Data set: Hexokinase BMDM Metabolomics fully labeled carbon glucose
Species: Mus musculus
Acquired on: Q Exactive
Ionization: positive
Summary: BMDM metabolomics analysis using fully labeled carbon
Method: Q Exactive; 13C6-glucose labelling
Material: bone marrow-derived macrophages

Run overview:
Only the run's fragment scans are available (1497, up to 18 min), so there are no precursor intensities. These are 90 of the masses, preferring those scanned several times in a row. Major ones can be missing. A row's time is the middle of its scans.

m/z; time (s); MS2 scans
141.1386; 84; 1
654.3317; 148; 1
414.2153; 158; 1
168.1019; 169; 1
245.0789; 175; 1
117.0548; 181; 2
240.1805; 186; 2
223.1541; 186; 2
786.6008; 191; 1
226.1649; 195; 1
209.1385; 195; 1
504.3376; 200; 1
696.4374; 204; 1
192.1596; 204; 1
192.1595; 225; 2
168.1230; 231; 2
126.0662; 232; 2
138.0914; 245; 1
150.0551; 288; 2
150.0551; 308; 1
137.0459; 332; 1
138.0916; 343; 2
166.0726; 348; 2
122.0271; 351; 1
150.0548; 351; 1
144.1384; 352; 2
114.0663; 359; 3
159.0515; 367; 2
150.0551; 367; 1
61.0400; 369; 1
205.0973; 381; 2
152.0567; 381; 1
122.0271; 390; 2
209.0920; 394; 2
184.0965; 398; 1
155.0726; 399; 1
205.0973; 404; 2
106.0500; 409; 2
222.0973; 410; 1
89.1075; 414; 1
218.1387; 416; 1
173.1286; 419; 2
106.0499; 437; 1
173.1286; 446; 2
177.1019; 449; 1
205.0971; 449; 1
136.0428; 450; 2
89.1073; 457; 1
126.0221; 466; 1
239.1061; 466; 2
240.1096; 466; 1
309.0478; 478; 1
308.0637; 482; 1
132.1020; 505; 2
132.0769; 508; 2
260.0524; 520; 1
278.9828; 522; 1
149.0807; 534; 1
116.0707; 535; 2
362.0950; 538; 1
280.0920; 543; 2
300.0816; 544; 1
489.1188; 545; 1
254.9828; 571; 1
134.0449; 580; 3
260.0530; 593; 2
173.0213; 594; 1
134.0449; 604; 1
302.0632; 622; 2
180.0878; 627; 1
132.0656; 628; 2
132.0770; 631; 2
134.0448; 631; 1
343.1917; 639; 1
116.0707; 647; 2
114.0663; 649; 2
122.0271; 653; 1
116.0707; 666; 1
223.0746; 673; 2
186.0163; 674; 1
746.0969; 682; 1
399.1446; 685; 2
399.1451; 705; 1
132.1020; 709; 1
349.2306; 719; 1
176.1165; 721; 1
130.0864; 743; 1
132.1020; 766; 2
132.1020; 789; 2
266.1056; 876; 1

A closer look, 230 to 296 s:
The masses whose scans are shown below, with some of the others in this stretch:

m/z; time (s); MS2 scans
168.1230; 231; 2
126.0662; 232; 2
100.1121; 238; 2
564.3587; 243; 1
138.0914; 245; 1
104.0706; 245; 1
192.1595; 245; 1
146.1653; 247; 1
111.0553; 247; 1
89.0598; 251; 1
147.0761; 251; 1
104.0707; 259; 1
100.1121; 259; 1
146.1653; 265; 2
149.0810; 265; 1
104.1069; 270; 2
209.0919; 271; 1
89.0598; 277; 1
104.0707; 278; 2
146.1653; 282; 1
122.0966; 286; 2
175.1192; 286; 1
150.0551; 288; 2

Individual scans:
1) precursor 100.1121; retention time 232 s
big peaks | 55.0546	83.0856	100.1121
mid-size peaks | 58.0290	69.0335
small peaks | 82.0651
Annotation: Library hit: Cyclohexylamine; C6H13N; [M+H]+; NC1CCCCC1.
Peak assignments: 55.0546 C4H7+ (loss of C2H7N); 83.0856 C6H11+ (loss of NH3); 100.1121 C6H14N+ precursor

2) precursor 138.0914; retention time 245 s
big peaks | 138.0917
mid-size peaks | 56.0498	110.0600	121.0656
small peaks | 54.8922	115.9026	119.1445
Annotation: C8H12NO+; most likely C8H11NO as [M+H]+. No structure assigned. (p = 0.99).
Ranked candidates for C8H11NO [M+H]+: p-phenetidine, CCOc1ccc(N)cc1 0.30; Tyramine, NCCc1ccc(O)cc1 0.08; o-phenetidine, CCOc1ccccc1N 0.07; something else 0.55
Peak assignments: 56.0498 C3H6N+ (loss of C5H6O); 110.0600 C6H8NO+ (loss of C2H4); 121.0656 C8H9O+ (loss of NH3); 138.0917 C8H12NO+ precursor

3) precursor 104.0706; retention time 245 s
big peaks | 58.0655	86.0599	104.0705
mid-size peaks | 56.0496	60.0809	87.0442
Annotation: C4H10NO2+; most likely C4H9NO2 as [M+H]+. No structure assigned. (p = 0.89).
Peak assignments: 56.0496 C3H6N+ (loss of CH4O2); 58.0655 C3H8N+ (loss of CH2O2); 60.0809 C3H10N+ (loss of CO2); 86.0599 C4H8NO+ (loss of H2O); 87.0442 C4H7O2+ (loss of NH3); 104.0705 C4H10NO2+ precursor

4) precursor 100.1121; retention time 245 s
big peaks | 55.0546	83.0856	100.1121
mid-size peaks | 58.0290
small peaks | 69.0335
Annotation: Composition C6H14N+; not identified further. (p = 1.00). Likely class: Organonitrogen compounds.
Peak assignments: 55.0546 C4H7+ (loss of C2H7N); 83.0856 C6H11+ (loss of NH3); 100.1121 C6H14N+ precursor

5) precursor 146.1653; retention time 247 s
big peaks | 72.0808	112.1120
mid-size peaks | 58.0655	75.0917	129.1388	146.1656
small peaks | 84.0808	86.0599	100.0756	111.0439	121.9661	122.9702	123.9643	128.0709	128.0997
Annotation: spermidine, C7H19N3, [M+H]+, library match (level 2). SMILES NCCCCNCCCN. Compound class: Organic nitrogen compounds > Organonitrogen compounds.
Peak assignments: 58.0655 C3H8N+ (loss of C4H12N2); 72.0808 C4H10N+ (piece *CCCCN); 75.0917 C3H11N2+ (loss of C4H9N); 129.1388 C7H17N2+ (loss of NH3); 146.1656 C7H20N3+ precursor

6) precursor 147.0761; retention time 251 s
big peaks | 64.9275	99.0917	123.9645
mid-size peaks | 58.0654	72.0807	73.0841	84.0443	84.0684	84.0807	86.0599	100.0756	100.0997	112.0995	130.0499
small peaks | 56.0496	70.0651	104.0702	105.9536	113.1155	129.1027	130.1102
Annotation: C5H11N2O3+; most likely C5H10N2O3 as [M+H]+. No structure assigned.

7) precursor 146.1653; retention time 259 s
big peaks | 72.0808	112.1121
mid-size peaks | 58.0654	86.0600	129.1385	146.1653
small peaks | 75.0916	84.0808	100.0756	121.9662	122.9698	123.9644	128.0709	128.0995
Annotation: C7H19N3, seen as [M+H]+. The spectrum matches spermidine, NCCCCNCCCN (MSI level 2). (Organonitrogen compounds).
Peak assignments: 58.0654 C3H8N+ (loss of C4H12N2); 72.0808 C4H10N+ (piece *CCCCN); 75.0916 C3H11N2+ (loss of C4H9N); 129.1385 C7H17N2+ (loss of NH3); 146.1653 C7H20N3+ precursor

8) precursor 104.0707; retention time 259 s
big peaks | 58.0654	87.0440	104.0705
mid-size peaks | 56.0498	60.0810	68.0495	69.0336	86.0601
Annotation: Composition C4H10NO2+; not identified further. (p = 1.00).
Peak assignments: 56.0498 C3H6N+ (loss of CH4O2); 58.0654 C3H8N+ (loss of CH2O2); 60.0810 C3H10N+ (loss of CO2); 68.0495 C4H6N+ (loss of 2 H2O); 69.0336 C4H5O+ (loss of H2O + NH3); 86.0601 C4H8NO+ (loss of H2O); 87.0440 C4H7O2+ (loss of NH3); 104.0705 C4H10NO2+ precursor

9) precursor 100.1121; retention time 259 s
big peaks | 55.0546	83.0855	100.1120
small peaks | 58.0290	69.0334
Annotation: Composition C6H14N+; not identified further. (p = 1.00). Likely class: Organonitrogen compounds.
Peak assignments: 55.0546 C4H7+ (loss of C2H7N); 83.0855 C6H11+ (loss of NH3); 100.1120 C6H14N+ precursor

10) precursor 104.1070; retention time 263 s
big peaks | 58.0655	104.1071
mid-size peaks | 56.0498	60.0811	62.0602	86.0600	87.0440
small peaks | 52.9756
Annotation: Composition C5H14NO+; not identified further. (p = 1.00). Likely class: Organonitrogen compounds.
Peak assignments: 56.0498 C3H6N+; 58.0655 C3H8N+ (loss of C2H6O); 60.0811 C3H10N+ (loss of C2H4O); 62.0602 C2H8NO+ (loss of C3H6); 104.1071 C5H14NO+ precursor

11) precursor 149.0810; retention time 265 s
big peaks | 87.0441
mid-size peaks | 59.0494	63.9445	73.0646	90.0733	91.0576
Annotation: C6H13O4+; most likely C6H12O4 as [M+H]+. No structure assigned. (p = 0.99).
Peak assignments: 59.0494 C3H7O+ (loss of C3H6O3); 73.0646 C4H9O+ (loss of C2H4O3); 87.0441 C4H7O2+ (loss of C2H6O2)

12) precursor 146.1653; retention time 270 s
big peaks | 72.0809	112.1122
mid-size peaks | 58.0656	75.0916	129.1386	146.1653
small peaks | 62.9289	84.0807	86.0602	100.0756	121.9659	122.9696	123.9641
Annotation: Putatively spermidine (C7H19N3, [M+H]+): NCCCNCCCCN. Compound class: Organic nitrogen compounds / Organonitrogen compounds.
Peak assignments: 58.0656 C3H8N+ (loss of C4H12N2); 72.0809 C4H10N+ (piece *CCCCN); 75.0916 C3H11N2+ (loss of C4H9N); 129.1386 C7H17N2+ (loss of NH3); 146.1653 C7H20N3+ precursor

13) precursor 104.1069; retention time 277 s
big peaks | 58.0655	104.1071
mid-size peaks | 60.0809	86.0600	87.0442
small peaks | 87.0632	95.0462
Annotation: Composition C5H14NO+; not identified further. (p = 1.00). Likely class: Organonitrogen compounds.
Peak assignments: 58.0655 C3H8N+ (loss of C2H6O); 60.0809 C3H10N+ (loss of C2H4O); 104.1071 C5H14NO+ precursor

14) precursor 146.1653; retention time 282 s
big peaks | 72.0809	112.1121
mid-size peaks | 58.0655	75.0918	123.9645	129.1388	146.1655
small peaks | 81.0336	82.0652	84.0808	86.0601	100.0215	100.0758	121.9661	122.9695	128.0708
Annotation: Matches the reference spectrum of spermidine. Formula C7H19N3, ion [M+H]+, structure NCCCCNCCCN. Compound class: Organic nitrogen compounds / Organonitrogen compounds.
Peak assignments: 58.0655 C3H8N+ (loss of C4H12N2); 72.0809 C4H10N+ (piece *CCCCN); 75.0918 C3H11N2+ (loss of C4H9N); 129.1388 C7H17N2+ (loss of NH3); 146.1655 C7H20N3+ precursor

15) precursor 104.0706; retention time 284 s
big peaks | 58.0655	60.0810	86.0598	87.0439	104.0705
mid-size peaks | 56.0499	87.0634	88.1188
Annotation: C4H10NO2+; most likely C4H9NO2 as [M+H]+. No structure assigned. (p = 0.89).
Peak assignments: 56.0499 C3H6N+ (loss of CH4O2); 58.0655 C3H8N+ (loss of CH2O2); 60.0810 C3H10N+ (loss of CO2); 86.0598 C4H8NO+ (loss of H2O); 87.0439 C4H7O2+ (loss of NH3); 104.0705 C4H10NO2+ precursor

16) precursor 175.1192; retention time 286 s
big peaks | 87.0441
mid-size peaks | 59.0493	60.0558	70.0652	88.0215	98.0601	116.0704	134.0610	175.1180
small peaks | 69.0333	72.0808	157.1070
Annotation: C6H15N4O2+; most likely C6H14N4O2 as [M+H]+. No structure assigned. (p = 0.93).
Ranked candidates for C6H14N4O2 [M+H]+: Arginine, NC(N)=NCCCC(N)C(=O)O 0.24; something else 0.76
Peak assignments: 59.0493 C3H7O+ (loss of C3H8N4O); 70.0652 C4H8N+ (loss of C2H7N3O2); 87.0441 C4H7O2+ (loss of C2H8N4); 98.0601 C5H8NO+ (loss of CH7N3O); 116.0704 C5H10NO2+ (loss of CH5N3); 175.1180 C6H15N4O2+ precursor

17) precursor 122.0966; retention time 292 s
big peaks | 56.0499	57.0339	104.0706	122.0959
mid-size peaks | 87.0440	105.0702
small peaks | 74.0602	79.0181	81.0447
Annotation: Composition C8H12N+; not identified further.

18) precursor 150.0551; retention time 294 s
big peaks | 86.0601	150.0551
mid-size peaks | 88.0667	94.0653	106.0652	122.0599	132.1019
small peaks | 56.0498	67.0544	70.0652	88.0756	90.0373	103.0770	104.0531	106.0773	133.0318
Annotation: Composition C8H8NO2+; not identified further.

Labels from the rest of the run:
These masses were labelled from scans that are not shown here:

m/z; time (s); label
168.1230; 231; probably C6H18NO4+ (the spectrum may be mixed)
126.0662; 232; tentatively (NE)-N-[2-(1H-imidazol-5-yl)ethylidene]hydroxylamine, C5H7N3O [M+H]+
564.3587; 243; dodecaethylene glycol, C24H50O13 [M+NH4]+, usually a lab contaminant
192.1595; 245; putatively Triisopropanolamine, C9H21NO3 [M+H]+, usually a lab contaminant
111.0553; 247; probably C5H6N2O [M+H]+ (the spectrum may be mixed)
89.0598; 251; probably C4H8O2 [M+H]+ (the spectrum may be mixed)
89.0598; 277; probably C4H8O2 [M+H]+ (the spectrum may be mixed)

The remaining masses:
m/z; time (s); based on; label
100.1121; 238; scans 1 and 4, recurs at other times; putatively Cyclohexylamine, C6H13N [M+H]+, usually a lab contaminant (perhaps background, or a peak's tail)
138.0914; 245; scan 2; probably C8H11NO [M+H]+
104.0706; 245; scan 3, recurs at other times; probably C4H9NO2 [M+H]+ (perhaps background, or a peak's tail)
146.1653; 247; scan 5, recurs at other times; putatively spermidine, C7H19N3 [M+H]+ (perhaps background, or a peak's tail)
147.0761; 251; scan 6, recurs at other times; probably C5H10N2O3 [M+H]+ (perhaps background, or a peak's tail)
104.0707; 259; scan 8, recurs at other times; C4H10NO2+ (perhaps background, or a peak's tail)
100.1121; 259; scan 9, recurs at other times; C6H14N+ (perhaps background, or a peak's tail)
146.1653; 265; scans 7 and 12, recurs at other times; putatively spermidine, C7H19N3 [M+H]+ (perhaps background, or a peak's tail)
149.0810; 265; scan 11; probably C6H12O4 [M+H]+
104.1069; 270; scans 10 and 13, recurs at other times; C5H14NO+ (perhaps background, or a peak's tail)
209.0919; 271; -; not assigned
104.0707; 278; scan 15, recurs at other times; probably C4H9NO2 [M+H]+ (perhaps background, or a peak's tail)
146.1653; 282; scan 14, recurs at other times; putatively spermidine, C7H19N3 [M+H]+ (perhaps background, or a peak's tail)
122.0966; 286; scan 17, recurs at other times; probably C8H12N+ (perhaps background, or a peak's tail)
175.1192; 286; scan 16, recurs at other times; probably C6H14N4O2 [M+H]+ (perhaps background, or a peak's tail)
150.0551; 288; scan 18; probably C8H8NO2+